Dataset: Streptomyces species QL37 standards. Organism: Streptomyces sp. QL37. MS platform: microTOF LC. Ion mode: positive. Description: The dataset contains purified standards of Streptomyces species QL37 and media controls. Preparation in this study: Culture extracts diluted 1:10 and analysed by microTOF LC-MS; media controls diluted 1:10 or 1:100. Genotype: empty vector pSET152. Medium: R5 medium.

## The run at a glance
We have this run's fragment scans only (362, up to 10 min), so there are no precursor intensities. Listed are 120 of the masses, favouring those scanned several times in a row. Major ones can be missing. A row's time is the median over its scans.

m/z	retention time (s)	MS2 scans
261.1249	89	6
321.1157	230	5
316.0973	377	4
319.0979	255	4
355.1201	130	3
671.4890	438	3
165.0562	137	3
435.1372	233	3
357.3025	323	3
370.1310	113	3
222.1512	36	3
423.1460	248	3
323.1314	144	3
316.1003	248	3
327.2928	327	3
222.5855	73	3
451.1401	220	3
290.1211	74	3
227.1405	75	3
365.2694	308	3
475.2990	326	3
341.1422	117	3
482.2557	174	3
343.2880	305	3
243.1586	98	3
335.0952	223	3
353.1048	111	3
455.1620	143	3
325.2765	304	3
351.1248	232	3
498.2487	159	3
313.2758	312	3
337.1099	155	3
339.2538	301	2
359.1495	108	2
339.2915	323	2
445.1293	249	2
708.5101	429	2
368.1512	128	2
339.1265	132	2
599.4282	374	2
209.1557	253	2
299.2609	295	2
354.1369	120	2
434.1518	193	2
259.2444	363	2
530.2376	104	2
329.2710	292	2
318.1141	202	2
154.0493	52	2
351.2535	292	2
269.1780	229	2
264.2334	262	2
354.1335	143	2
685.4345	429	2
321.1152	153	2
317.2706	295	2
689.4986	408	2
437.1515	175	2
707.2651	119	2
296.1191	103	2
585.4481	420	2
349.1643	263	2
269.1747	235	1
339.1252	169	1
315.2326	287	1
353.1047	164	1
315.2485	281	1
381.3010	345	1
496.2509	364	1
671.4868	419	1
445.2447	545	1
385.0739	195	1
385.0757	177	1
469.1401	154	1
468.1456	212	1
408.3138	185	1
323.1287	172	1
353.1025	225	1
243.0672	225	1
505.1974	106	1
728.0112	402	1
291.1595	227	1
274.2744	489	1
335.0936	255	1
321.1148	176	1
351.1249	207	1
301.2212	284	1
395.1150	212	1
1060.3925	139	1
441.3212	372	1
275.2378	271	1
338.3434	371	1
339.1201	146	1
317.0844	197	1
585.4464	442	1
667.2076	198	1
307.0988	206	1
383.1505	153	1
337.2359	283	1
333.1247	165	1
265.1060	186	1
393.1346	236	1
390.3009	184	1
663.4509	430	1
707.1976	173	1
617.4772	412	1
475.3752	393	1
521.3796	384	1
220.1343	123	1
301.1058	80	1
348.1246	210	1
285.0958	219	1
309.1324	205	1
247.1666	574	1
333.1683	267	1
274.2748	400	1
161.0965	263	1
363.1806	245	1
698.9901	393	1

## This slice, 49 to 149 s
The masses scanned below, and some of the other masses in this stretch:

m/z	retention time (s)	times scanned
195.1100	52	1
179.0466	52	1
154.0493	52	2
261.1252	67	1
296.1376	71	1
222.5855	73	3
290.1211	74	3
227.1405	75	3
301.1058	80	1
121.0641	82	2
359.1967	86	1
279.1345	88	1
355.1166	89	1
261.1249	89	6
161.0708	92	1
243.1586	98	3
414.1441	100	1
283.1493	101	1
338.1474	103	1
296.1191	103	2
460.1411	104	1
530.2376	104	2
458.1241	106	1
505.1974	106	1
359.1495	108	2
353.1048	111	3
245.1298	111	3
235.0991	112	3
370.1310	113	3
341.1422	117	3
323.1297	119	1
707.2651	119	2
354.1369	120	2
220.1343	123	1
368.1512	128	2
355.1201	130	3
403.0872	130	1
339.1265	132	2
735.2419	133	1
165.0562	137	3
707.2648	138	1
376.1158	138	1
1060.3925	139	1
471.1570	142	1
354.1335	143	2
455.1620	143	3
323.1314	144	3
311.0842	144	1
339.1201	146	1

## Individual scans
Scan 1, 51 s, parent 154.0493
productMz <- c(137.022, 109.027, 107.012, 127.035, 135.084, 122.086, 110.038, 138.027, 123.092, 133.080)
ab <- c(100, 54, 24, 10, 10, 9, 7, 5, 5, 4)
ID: Tentative composition C7H8NO3+. (p = 0.85).
Peak formulas, by exact mass:
- 109.027 C6H5O2+ (loss of CH3NO)
- 137.022 C7H5O3+ (loss of NH3)

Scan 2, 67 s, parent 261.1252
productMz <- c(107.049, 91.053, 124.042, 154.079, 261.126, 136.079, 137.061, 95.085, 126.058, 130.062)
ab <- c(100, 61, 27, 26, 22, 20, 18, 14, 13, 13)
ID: Tentatively cyclo(tyrosyl-prolyl), O=C1NC(Cc2ccc(O)cc2)C(=O)N2CCCC12 or a related isomer (C14H16N2O3, [M+H]+). (p = 0.55).
Peak formulas, by exact mass:
- 91.053 C7H7+ (loss of C7H10N2O3)
- 95.085 C7H11+ (loss of C7H6N2O3)
- 107.049 C7H7O+ (loss of C7H10N2O2)
- 137.061 C8H9O2+ (loss of C6H8N2O)
Candidates for C14H16N2O3 [M+H]+, with the chance of each:
- cyclo(tyrosyl-prolyl), O=C1NC(Cc2ccc(O)cc2)C(=O)N2CCCC12, p=0.33
- something else, p=0.67

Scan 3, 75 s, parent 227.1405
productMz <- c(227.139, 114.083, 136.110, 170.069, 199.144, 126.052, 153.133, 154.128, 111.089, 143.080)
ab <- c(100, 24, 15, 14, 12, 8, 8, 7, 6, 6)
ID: Tentative composition C11H19N2O3+. A better scan would help confirm this.

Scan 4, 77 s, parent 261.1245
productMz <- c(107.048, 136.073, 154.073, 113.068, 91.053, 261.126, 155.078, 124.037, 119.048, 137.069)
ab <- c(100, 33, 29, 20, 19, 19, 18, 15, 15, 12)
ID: Likely cyclo(tyrosyl-prolyl), O=C1NC(Cc2ccc(O)cc2)C(=O)N2CCCC12 or a close isomer (C14H16N2O3, [M+H]+). (p = 0.87).
Peak formulas, by exact mass:
- 91.053 C7H7+ (loss of C7H10N2O3)
- 107.048 C7H7O+ (loss of C7H10N2O2)
- 119.048 C8H7O+ (loss of C6H10N2O2)
- 137.069 C7H9N2O+ (loss of C7H8O2)
- 261.126 C14H17N2O3+ precursor

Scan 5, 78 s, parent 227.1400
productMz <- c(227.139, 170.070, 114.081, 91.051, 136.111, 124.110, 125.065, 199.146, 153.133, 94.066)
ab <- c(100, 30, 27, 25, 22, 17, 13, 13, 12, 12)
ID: Tentative composition C11H19N2O3+. A better scan would help confirm this. (p = 0.75).
Peak formulas, by exact mass:
- 91.051 C2H7N2O2+ (loss of C9H12O)
- 94.066 C6H8N+ (loss of C5H11NO3)
- 136.111 C9H14N+ (loss of C2H5NO3)
- 199.146 C10H19N2O2+ (loss of CO)
- 227.139 C11H19N2O3+ precursor

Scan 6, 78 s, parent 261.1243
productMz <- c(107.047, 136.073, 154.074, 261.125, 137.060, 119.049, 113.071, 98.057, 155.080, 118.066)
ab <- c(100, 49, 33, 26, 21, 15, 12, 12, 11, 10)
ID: Ion formula C14H17N2O3+; adduct and structure open. A better scan would help confirm this. Much of the strong signal is not assigned to this ion.

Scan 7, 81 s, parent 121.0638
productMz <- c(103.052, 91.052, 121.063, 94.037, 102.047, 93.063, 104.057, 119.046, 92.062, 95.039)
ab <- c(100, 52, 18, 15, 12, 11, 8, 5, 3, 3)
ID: Mass differences fit H2O to 103.052, CH2O to 91.052. Candidate ion formulas, none certain: C6H10NaO+, score 0.08.

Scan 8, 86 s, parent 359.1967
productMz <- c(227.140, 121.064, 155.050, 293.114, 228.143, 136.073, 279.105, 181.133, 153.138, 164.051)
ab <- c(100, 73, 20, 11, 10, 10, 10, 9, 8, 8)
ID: Candidate ion formulas, none certain: C20H27N2O4+, score 0.11.

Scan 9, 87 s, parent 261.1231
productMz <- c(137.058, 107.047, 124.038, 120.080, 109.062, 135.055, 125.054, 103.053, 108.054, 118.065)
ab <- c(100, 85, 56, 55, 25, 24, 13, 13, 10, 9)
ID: Likely cyclo(tyrosyl-prolyl), O=C1NC(Cc2ccc(O)cc2)C(=O)N2CCCC12 or a close isomer (C14H16N2O3, [M+H]+). (p = 0.78). Class: Carboxylic acids and derivatives. A better scan would help confirm this.
Peak formulas, by exact mass:
- 103.053 C8H7+ (loss of C6H10N2O3)
- 107.047 C7H7O+ (loss of C7H10N2O2)
- 109.062 C2H9N2O3+ (loss of C12H8)
- 118.065 C8H8N+ (loss of C6H9NO3)
- 120.080 C8H10N+ (loss of C6H7NO3)
- 124.038 C6H6NO2+ (loss of C8H11NO)
- 135.055 C7H7N2O+ (loss of C7H10O2)
- 137.058 C8H9O2+ (loss of C6H8N2O)

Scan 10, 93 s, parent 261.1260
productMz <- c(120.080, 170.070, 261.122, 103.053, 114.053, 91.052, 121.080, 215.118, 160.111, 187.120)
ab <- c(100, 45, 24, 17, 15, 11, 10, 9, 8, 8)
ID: Ion formula C14H17N2O3+; adduct and structure open. (p = 1.00).
Peak formulas, by exact mass:
- 91.052 C2H7N2O2+ (loss of C12H10O)
- 103.053 C8H7+ (loss of C6H10N2O3)
- 120.080 C8H10N+ (loss of C6H7NO3)
- 160.111 C11H14N+ (loss of C3H3NO3)
- 215.118 C13H15N2O+ (loss of CH2O2)
- 261.122 C14H17N2O3+ precursor

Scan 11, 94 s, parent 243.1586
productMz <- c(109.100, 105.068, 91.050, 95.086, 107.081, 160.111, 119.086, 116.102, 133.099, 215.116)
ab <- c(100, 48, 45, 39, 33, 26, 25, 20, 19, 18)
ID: Tentative composition C13H23O4+. (p = 0.54).
Peak formulas, by exact mass:
- 95.086 C7H11+ (loss of C6H12O4)
- 105.068 C8H9+
- 109.100 C8H13+ (loss of C5H10O4)
- 119.086 C9H11+
- 133.099 C10H13+

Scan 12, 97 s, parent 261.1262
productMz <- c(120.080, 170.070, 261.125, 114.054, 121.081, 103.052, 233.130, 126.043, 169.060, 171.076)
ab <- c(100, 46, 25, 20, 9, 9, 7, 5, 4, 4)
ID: Ion formula C14H17N2O3+; adduct and structure open. (p = 1.00).
Peak formulas, by exact mass:
- 103.052 C3H7N2O2+ (loss of C11H10O)
- 114.054 C5H8NO2+ (loss of C9H9NO)
- 120.080 C8H10N+ (loss of C6H7NO3)
- 233.130 C13H17N2O2+ (loss of CO)
- 261.125 C14H17N2O3+ precursor

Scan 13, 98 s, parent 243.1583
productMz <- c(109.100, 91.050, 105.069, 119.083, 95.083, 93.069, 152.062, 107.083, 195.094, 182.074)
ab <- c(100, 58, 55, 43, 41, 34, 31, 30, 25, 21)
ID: Tentative composition C13H23O4+. Much of the strong signal is not assigned to this ion.

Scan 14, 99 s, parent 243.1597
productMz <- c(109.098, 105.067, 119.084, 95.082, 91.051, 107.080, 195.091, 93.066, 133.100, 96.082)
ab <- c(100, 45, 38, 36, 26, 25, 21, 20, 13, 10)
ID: Tentative composition C13H23O4+. Much of the strong signal is not assigned to this ion.

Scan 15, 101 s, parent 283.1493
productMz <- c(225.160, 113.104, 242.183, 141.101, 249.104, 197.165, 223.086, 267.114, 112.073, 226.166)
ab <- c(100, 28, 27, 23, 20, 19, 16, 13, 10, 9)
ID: Candidate ion formulas, none certain: C14H23N2O2S+, score 0.15.

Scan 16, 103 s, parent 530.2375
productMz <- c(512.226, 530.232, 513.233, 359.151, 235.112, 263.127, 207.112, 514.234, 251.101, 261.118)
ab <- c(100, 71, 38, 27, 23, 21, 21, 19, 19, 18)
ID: Mass differences fit H2O to 512.226. Candidate ion formulas, none certain: C26H37NNaO9+, score 0.61; C23H36N3O11+, score 0.15. The first would be C26H37NO9 as [M+Na]+. If C26H37NNaO9+: fragment formulas: 512.226 C26H35NNaO8+, 359.151 C20H23O6+, 235.112 C17H15O+.

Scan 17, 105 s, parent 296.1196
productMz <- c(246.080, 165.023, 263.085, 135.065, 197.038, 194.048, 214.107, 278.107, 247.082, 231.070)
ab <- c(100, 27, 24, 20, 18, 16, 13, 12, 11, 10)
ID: Tentative composition C12H18N5O2S+. (p = 0.61).
Peak formulas, by exact mass:
- 135.065 C6H7N4+ (loss of C6H11NO2S)
- 165.023 C6H5N4S+ (loss of C6H13NO2)
- 194.048 C7H8N5S+ (loss of C5H10O2)
- 197.038 C8H9N2O2S+ (loss of C4H9N3)
- 214.107 C11H12N5+
- 231.070 C11H11N4S+
- 246.080 C11H12N5S+
- 278.107 C12H16N5OS+ (loss of H2O)

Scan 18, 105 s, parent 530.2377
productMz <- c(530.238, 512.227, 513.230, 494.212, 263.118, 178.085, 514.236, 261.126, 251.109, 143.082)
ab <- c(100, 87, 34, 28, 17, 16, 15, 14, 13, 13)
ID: Mass differences fit H2O to 512.227, 2 H2O to 494.212. Candidate ion formulas, none certain: C23H36N3O11+, score 0.36.

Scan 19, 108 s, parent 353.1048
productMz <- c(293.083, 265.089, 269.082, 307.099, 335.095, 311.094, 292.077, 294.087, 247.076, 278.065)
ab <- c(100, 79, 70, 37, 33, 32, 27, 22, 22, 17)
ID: Tentatively COc1cccc2c1C(=O)c1c(O)cc3c(c1C2=O)C(=O)CC(C)(O)C3 or a related isomer (C20H16O6, [M+H]+). (p = 0.56).
Peak formulas, by exact mass:
- 247.076 C17H11O2+ (loss of C3H6O4)
- 265.089 C17H13O3+ (loss of C3H4O3)
- 269.082 C16H13O4+ (loss of C4H4O2)
- 293.083 C18H13O4+ (loss of C2H4O2)
- 307.099 C19H15O4+ (loss of CH2O2)
- 311.094 C18H15O5+ (loss of C2H2O)
- 335.095 C20H15O5+ (loss of H2O)
Candidates for C20H16O6 [M+H]+, with the chance of each:
- COc1cccc2c1C(=O)c1c(O)cc3c(c1C2=O)C(=O)CC(C)(O)C3, p=0.10
- something else, p=0.90

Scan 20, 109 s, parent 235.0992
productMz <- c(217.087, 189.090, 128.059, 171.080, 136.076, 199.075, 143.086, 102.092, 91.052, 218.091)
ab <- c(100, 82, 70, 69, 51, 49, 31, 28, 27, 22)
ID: C13H15O4+; most likely C13H14O4 as [M+H]+. No structure assigned. A better scan would help confirm this. (p = 0.87).
Peak formulas, by exact mass:
- 143.086 C11H11+ (loss of C2H4O4)
- 171.080 C12H11O+ (loss of CH2O2 + H2O)
- 189.090 C12H13O2+ (loss of CH2O2)
- 199.075 C13H11O2+ (loss of 2 H2O)
- 217.087 C13H13O3+ (loss of H2O)

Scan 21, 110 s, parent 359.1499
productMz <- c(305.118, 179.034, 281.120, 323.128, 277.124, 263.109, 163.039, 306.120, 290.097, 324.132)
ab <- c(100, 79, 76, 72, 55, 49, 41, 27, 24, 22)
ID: C20H23O6+; most likely C20H22O6 as [M+H]+. No structure assigned. (p = 0.96).
Peak formulas, by exact mass:
- 163.039 C9H7O3+ (loss of C11H16O3)
- 179.034 C9H7O4+ (loss of C11H16O2)
- 263.109 C18H15O2+
- 277.124 C19H17O2+
- 281.120 C18H17O3+ (loss of C2H6O3)
- 305.118 C20H17O3+ (loss of 3 H2O)
- 323.128 C20H19O4+ (loss of 2 H2O)
Candidates for C20H22O6 [M+H]+, with the chance of each:
- COc1cccc2c1C(O)C1(O)C=CC3=C(C(=O)CC(C)(O)C3)C1C2O, p=0.32
- COc1cccc2c1C(O)C1(O)C=CC3=C(C(=O)CC(C)C3O)C1C2O, p=0.13
- something else, p=0.55

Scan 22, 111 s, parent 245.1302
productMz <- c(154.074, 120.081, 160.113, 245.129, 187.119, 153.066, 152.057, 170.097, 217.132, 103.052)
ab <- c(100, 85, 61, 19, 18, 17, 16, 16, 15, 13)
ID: Likely cyclo(L-Phe-D-Pro), O=C1NC(Cc2ccccc2)C(=O)N2CCCC12 or a close isomer (C14H16N2O2, [M+H]+). (p = 0.80). Class: Carboxylic acids and derivatives.
Peak formulas, by exact mass:
- 103.052 C3H7N2O2+ (loss of C11H10)
- 120.081 C8H10N+ (loss of C6H7NO2)
- 153.066 C7H9N2O2+ (loss of C7H8)
- 160.113 C11H14N+ (loss of C3H3NO2)
- 170.097 C12H12N+ (loss of C2H5NO2)
- 217.132 C13H17N2O+ (loss of CO)
- 245.129 C14H17N2O2+ precursor

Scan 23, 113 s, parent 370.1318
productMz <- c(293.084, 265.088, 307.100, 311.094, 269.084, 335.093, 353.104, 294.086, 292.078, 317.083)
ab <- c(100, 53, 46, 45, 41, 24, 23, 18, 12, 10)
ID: Elutes with scan 19, and the two masses fit one molecule, C20H16O6, as [M+H]+ there and [M+NH4]+ here. So this ion is probably C20H20NO6+.
Peak formulas, by exact mass:
- 265.088 C17H13O3+ (loss of C3H7NO3)
- 292.078 C14H14NO6+ (loss of C6H6)
- 293.084 C18H13O4+ (loss of C2H7NO2)
- 307.100 C19H15O4+ (loss of CH5NO2)
- 311.094 C18H15O5+ (loss of C2H5NO)
- 317.083 C20H13O4+ (loss of 2 H2O + NH3)
- 335.093 C20H15O5+ (loss of H2O + NH3)
- 353.104 C20H17O6+ (loss of NH3)

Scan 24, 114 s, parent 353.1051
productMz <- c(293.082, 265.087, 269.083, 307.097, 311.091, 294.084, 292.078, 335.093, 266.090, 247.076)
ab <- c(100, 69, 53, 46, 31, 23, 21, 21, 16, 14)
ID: Tentatively COc1cccc2c1C(=O)c1c(O)cc3c(c1C2=O)C(=O)CC(C)(O)C3 or a related isomer (C20H16O6, [M+H]+). (p = 0.56).
Peak formulas, by exact mass:
- 247.076 C17H11O2+ (loss of C3H6O4)
- 265.087 C17H13O3+ (loss of C3H4O3)
- 269.083 C16H13O4+ (loss of C4H4O2)
- 293.082 C18H13O4+ (loss of C2H4O2)
- 307.097 C19H15O4+ (loss of CH2O2)
- 311.091 C18H15O5+ (loss of C2H2O)
- 335.093 C20H15O5+ (loss of H2O)
Candidates for C20H16O6 [M+H]+, with the chance of each:
- COc1cccc2c1C(=O)c1c(O)cc3c(c1C2=O)C(=O)CC(C)(O)C3, p=0.10
- something else, p=0.90

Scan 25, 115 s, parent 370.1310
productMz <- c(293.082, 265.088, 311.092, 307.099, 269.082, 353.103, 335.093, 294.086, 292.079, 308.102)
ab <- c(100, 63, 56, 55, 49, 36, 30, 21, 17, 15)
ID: Elutes with scan 19, and the two masses fit one molecule, C20H16O6, as [M+H]+ there and [M+NH4]+ here. That would make the ion C20H20NO6+.
Peak formulas, by exact mass:
- 265.088 C17H13O3+ (loss of C3H7NO3)
- 269.082 C16H13O4+ (loss of C4H7NO2)
- 292.079 C14H14NO6+ (loss of C6H6)
- 293.082 C18H13O4+ (loss of C2H7NO2)
- 307.099 C19H15O4+ (loss of CH5NO2)
- 311.092 C18H15O5+ (loss of C2H5NO)
- 335.093 C20H15O5+ (loss of H2O + NH3)
- 353.103 C20H17O6+ (loss of NH3)

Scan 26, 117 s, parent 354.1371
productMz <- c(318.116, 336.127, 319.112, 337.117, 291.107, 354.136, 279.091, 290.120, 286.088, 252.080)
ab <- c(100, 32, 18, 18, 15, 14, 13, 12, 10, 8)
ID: Mass differences fit H2O to 336.127, 2 H2O to 318.116. Candidate ion formulas, none certain: C19H21N3O2P+, score 0.78; C17H24NO5S+, score 0.20. The first would be C19H20N3O2P as [M+H]+.

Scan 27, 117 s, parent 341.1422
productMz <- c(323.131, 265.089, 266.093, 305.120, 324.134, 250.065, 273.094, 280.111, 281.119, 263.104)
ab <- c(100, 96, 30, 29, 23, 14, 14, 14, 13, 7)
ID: C20H21O5+; most likely C20H20O5 as [M+H]+. No structure assigned. (p = 0.87).
Peak formulas, by exact mass:
- 263.104 C18H15O2+ (loss of C2H6O3)
- 265.089 C17H13O3+ (loss of C3H8O2)
- 273.094 C19H13O2+
- 281.119 C18H17O3+ (loss of C2H4O2)
- 305.120 C20H17O3+ (loss of 2 H2O)
- 323.131 C20H19O4+ (loss of H2O)
Candidates for C20H20O5 [M+H]+, with the chance of each:
- Hydranthomycin, COc1cccc2c1C(O)c1ccc3c(c1C2O)C(=O)CC(C)(O)C3, p=0.27
- Rubiginone L, COc1cccc2c1C(=O)c1ccc3c(c1C2O)C(O)CC(C)C3O, p=0.04
- COc1cccc2c1Cc1c(O)cc3c(c1C2=O)C(O)CC(C)(O)C3, p=0.04
- something else, p=0.65

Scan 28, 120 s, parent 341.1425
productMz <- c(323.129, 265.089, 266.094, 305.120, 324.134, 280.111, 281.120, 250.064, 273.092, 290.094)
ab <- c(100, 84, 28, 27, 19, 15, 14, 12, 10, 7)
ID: C20H21O5+; most likely C20H20O5 as [M+H]+. No structure assigned. (p = 0.87).
Peak formulas, by exact mass:
- 265.089 C17H13O3+ (loss of C3H8O2)
- 273.092 C19H13O2+
- 281.120 C18H17O3+ (loss of C2H4O2)
- 305.120 C20H17O3+ (loss of 2 H2O)
- 323.129 C20H19O4+ (loss of H2O)
Candidates for C20H20O5 [M+H]+, with the chance of each:
- Hydranthomycin, COc1cccc2c1C(O)c1ccc3c(c1C2O)C(=O)CC(C)(O)C3, p=0.27
- Rubiginone L, COc1cccc2c1C(=O)c1ccc3c(c1C2O)C(O)CC(C)C3O, p=0.04
- COc1cccc2c1Cc1c(O)cc3c(c1C2=O)C(O)CC(C)(O)C3, p=0.04
- something else, p=0.65

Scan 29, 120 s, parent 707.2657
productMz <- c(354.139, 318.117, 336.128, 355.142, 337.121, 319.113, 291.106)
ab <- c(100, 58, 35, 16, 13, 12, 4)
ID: Tentative composition C40H39N2O10+. (p = 0.70).
Peak formulas, by exact mass:
- 318.117 C13H20NO8+
- 336.128 C13H22NO9+
- 354.139 C13H24NO10+

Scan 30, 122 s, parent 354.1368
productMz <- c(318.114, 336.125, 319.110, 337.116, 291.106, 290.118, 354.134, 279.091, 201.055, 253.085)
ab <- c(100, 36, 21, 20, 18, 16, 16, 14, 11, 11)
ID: Mass differences fit H2O to 336.125, 2 H2O to 318.114, CH2O2 + H2O to 290.118.

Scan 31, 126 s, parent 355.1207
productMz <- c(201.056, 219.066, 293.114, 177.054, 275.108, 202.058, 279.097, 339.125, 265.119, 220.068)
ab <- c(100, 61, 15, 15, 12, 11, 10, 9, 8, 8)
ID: C20H19O6+; most likely C20H18O6 as [M+H]+. No structure assigned. (p = 0.77).
Peak formulas, by exact mass:
- 177.054 C10H9O3+ (loss of C10H10O3)
- 201.056 C12H9O3+ (loss of C8H10O3)
- 219.066 C12H11O4+ (loss of C8H8O2)
- 265.119 C18H17O2+ (loss of C2H2O4)
- 275.108 C19H15O2+ (loss of CH4O4)
- 293.114 C19H17O3+ (loss of CH2O3)

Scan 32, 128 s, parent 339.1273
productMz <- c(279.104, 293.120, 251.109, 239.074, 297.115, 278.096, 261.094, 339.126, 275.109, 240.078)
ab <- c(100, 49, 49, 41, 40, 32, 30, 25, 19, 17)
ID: C20H19O5+; most likely C20H18O5 as [M+H]+. No structure assigned. (p = 0.92).
Peak formulas, by exact mass:
- 251.109 C17H15O2+ (loss of C3H4O3)
- 275.109 C19H15O2+ (loss of CH2O2 + H2O)
- 279.104 C18H15O3+ (loss of C2H4O2)
- 293.120 C19H17O3+ (loss of CH2O2)
- 297.115 C18H17O4+ (loss of C2H2O)
- 339.126 C20H19O5+ precursor
Candidates for C20H18O5 [M+H]+, with the chance of each:
- COc1cccc2c1C1Oc3ccc4c(c3C2O1)C(=O)CC(C)(O)C4, p=0.33
- COc1cccc2c1C1OC2C23OC12C=CC1=C3C(=O)CC(C)(O)C1, p=0.08
- 12-deoxo-12-hydroxy-8-O-methyltetrangomycin, COc1cccc2c1C(=O)c1ccc3c(c1C2O)C(=O)CC(C)(O)C3, p=0.07
- something else, p=0.52

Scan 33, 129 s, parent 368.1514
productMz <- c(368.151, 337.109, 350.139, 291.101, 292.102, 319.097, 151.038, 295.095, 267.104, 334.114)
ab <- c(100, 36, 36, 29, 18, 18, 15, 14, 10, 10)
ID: Tentative composition C21H22NO5+. (p = 0.56).
Peak formulas, by exact mass:
- 151.038 C8H7O3+
- 267.104 C17H15O3+ (loss of C4H7NO2)
- 291.101 C19H15O3+ (loss of C2H7NO2)
- 295.095 C18H15O4+ (loss of C3H7NO)
- 319.097 C20H15O4+
- 337.109 C20H17O5+ (loss of CH5N)
- 350.139 C21H20NO4+ (loss of H2O)
- 368.151 C21H22NO5+ precursor

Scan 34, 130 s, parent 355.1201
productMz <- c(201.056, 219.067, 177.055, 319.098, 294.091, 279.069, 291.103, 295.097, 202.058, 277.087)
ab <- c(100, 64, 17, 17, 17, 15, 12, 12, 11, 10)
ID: C20H19O6+; most likely C20H18O6 as [M+H]+. No structure assigned. (p = 0.79).
Peak formulas, by exact mass:
- 177.055 C10H9O3+ (loss of C10H10O3)
- 201.056 C12H9O3+ (loss of C8H10O3)
- 219.067 C12H11O4+ (loss of C8H8O2)
- 277.087 C18H13O3+ (loss of C2H6O3)
- 291.103 C19H15O3+ (loss of CH2O2 + H2O)
- 295.097 C18H15O4+ (loss of C2H4O2)
- 319.098 C20H15O4+ (loss of 2 H2O)

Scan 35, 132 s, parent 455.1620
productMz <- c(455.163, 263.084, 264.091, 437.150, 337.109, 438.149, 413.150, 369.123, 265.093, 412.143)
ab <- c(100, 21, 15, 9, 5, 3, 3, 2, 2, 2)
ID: Tentative composition C27H23N2O5+. (p = 0.59).
Peak formulas, by exact mass:
- 337.109 C20H17O5+ (loss of C7H6N2)
- 369.123 C23H17N2O3+ (loss of C4H6O2)
- 413.150 C25H21N2O4+ (loss of C2H2O)
- 437.150 C27H21N2O4+ (loss of H2O)
- 455.163 C27H23N2O5+ precursor

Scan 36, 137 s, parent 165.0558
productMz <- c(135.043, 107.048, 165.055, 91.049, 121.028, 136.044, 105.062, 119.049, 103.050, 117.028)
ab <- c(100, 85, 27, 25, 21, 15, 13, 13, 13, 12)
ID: Ion formula C9H9O3+; adduct and structure open. (p = 1.00).
Peak formulas, by exact mass:
- 107.048 C7H7O+ (loss of C2H2O2)
- 119.049 C8H7O+ (loss of CH2O2)
- 121.028 C7H5O2+ (loss of C2H4O)
- 135.043 C8H7O2+ (loss of CH2O)
- 165.055 C9H9O3+ precursor

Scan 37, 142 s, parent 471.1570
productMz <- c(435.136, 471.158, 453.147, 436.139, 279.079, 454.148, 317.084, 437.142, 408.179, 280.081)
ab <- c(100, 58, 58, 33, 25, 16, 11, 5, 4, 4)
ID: Mass differences fit H2O to 453.147, 2 H2O to 435.136. Candidate ion formulas, none certain: C25H25F2N2O3S+, score 0.09.

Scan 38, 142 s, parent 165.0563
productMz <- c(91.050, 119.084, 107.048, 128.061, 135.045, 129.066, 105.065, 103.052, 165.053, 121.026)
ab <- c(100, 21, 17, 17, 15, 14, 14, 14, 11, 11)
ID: Ion formula C9H9O3+; adduct and structure open. A better scan would help confirm this. Much of the strong signal is not assigned to this ion.

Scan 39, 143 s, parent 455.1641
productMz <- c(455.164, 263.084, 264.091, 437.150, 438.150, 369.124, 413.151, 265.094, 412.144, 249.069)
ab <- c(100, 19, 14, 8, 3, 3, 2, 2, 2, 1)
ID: Tentative composition C27H23N2O5+. (p = 0.59).
Peak formulas, by exact mass:
- 369.124 C23H17N2O3+ (loss of C4H6O2)
- 413.151 C25H21N2O4+ (loss of C2H2O)
- 437.150 C27H21N2O4+ (loss of H2O)
- 455.164 C27H23N2O5+ precursor

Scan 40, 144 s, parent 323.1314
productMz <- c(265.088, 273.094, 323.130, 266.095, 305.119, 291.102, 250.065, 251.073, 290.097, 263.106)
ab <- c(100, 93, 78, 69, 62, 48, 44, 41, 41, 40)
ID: Ion formula C20H19O4+; adduct and structure open. (p = 0.95).
Peak formulas, by exact mass:
- 251.073 C16H11O3+ (loss of C4H8O)
- 263.106 C18H15O2+ (loss of C2H4O2)
- 265.088 C17H13O3+ (loss of C3H6O)
- 273.094 C19H13O2+
- 291.102 C19H15O3+ (loss of CH4O)
- 305.119 C20H17O3+ (loss of H2O)
- 323.130 C20H19O4+ precursor

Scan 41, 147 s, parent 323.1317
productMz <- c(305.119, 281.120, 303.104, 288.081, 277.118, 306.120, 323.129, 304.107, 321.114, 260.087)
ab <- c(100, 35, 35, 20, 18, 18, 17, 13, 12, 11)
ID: Tentative composition C20H19O4+. (p = 0.59).
Peak formulas, by exact mass:
- 281.120 C18H17O3+ (loss of C2H2O)
- 305.119 C20H17O3+ (loss of H2O)
- 323.129 C20H19O4+ precursor

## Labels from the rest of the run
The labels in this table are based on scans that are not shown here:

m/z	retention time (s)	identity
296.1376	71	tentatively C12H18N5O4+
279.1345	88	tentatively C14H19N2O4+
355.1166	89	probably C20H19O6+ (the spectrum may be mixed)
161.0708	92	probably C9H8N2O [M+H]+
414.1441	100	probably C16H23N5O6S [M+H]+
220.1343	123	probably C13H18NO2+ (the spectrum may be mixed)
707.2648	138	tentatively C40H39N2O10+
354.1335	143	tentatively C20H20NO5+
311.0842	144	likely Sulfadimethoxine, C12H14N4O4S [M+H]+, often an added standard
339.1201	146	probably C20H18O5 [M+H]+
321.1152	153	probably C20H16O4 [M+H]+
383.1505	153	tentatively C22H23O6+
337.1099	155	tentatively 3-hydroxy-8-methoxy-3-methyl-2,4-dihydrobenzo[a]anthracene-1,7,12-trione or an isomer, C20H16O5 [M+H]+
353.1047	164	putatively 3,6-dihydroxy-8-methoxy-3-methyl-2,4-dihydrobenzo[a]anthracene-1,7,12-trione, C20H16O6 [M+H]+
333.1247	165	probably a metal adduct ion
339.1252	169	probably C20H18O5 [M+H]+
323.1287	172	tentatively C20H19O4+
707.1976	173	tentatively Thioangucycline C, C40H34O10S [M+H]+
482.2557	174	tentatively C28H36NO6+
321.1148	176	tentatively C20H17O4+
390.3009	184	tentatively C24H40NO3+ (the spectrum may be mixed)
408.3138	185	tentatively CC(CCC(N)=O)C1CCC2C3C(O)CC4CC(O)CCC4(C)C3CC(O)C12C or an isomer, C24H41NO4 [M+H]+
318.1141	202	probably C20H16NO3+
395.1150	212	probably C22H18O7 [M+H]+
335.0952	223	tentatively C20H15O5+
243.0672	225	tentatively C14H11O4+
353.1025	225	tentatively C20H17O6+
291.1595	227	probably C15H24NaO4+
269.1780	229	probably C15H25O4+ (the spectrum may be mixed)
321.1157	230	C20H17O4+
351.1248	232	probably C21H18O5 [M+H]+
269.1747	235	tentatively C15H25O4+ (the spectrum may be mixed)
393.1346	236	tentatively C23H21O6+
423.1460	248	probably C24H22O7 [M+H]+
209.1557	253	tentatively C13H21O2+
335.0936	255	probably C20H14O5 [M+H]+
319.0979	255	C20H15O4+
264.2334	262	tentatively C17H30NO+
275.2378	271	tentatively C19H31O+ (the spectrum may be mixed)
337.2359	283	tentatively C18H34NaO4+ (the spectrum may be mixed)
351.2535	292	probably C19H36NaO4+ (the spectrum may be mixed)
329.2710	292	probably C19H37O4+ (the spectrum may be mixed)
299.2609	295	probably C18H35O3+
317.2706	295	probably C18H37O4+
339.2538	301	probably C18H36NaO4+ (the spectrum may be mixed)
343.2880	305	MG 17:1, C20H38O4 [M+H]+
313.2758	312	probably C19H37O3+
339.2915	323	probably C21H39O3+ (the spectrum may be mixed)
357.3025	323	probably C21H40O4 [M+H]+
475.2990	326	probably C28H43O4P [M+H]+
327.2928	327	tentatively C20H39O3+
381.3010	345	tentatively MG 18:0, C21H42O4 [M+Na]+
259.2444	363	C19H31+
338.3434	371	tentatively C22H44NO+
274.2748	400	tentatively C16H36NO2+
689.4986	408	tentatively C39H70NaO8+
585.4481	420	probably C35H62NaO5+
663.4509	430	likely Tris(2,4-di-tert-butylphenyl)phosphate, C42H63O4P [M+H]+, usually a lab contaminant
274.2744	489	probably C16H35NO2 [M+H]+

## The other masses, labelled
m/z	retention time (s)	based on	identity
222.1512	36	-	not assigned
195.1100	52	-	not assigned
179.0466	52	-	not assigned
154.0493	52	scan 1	tentatively C7H8NO3+
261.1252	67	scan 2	tentatively cyclo(tyrosyl-prolyl) or an isomer, C14H16N2O3 [M+H]+
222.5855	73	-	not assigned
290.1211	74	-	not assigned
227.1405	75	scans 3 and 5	tentatively C11H19N2O3+
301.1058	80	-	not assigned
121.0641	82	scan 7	not assigned
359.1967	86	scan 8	not assigned
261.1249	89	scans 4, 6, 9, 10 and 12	likely cyclo(tyrosyl-prolyl) or an isomer, C14H16N2O3 [M+H]+
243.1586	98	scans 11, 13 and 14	tentatively C13H23O4+
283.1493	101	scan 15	not assigned
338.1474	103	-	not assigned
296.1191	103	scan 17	tentatively C12H18N5O2S+
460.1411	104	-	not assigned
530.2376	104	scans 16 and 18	not assigned
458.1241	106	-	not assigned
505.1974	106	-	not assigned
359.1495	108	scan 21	probably C20H22O6 [M+H]+
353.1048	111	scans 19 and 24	tentatively COc1cccc2c1C(=O)c1c(O)cc3c(c1C2=O)C(=O)CC(C)(O)C3 or an isomer, C20H16O6 [M+H]+
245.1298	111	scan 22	likely cyclo(L-Phe-D-Pro) or an isomer, C14H16N2O2 [M+H]+
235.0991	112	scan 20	probably C13H14O4 [M+H]+
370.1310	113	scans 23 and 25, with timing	probably [M+NH4]+ of the molecule that gives 353.1048 (C20H16O6)
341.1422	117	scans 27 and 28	probably C20H20O5 [M+H]+
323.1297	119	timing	probably [M+H-H2O]+ of the molecule that gives 341.1422 (C20H20O5)
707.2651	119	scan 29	tentatively C40H39N2O10+
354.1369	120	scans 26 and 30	not assigned
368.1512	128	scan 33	tentatively C21H22NO5+
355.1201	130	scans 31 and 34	probably C20H18O6 [M+H]+
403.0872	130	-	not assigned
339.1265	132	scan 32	probably C20H18O5 [M+H]+
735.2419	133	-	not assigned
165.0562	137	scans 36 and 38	C9H9O3+
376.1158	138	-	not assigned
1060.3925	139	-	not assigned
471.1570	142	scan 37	not assigned
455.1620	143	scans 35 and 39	tentatively C27H23N2O5+
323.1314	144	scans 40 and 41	C20H19O4+
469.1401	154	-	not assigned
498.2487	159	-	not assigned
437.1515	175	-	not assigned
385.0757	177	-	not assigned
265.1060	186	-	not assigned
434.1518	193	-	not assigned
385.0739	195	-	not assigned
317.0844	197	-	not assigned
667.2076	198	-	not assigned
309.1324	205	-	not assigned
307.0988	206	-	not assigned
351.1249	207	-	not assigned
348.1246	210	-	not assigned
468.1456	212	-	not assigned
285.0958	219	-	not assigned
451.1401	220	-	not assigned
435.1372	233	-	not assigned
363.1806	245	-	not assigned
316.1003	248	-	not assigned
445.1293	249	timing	probably [M+Na]+ of the molecule that gives 423.1460 (C24H22O7)
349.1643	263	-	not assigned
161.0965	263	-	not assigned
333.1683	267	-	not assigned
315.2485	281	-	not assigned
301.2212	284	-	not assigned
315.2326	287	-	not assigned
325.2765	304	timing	probably [M+H-H2O]+ of the molecule that gives 343.2880 (MG 17:1)
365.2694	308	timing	probably [M+Na]+ of the molecule that gives 343.2880 (MG 17:1)
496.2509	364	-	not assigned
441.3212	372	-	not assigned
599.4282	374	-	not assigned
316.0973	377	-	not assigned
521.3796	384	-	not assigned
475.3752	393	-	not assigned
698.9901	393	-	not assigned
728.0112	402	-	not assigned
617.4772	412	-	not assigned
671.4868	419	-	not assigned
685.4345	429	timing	probably [M+Na]+ of the molecule that gives 663.4509 (likely Tris(2,4-di-tert-butylphenyl)phosphate), usually a lab contaminant
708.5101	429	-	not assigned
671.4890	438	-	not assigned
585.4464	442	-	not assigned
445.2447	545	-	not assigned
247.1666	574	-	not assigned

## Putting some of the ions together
- At 111 s, 2 masses probably come from one molecule, tentatively COc1cccc2c1C(=O)c1c(O)cc3c(c1C2=O)C(=O)CC(C)(O)C3 or an isomer (C20H16O6): 353.1048 [M+H]+ and 370.1310 [M+NH4]+.
- At 117 s, 2 masses probably come from one molecule, C20H20O5: 341.1422 [M+H]+ and 323.1297 [M+H-H2O]+.
- At 248 s, 2 masses probably come from one molecule, C24H22O7: 423.1460 [M+H]+ and 445.1293 [M+Na]+.
- At 305 s, 3 masses probably come from one molecule, MG 17:1 (C20H38O4): 343.2880 [M+H]+, 365.2694 [M+Na]+ and 325.2765 [M+H-H2O]+.
- At 430 s, 2 masses probably come from one molecule, likely Tris(2,4-di-tert-butylphenyl)phosphate (C42H63O4P), usually a lab contaminant: 663.4509 [M+H]+ and 685.4345 [M+Na]+.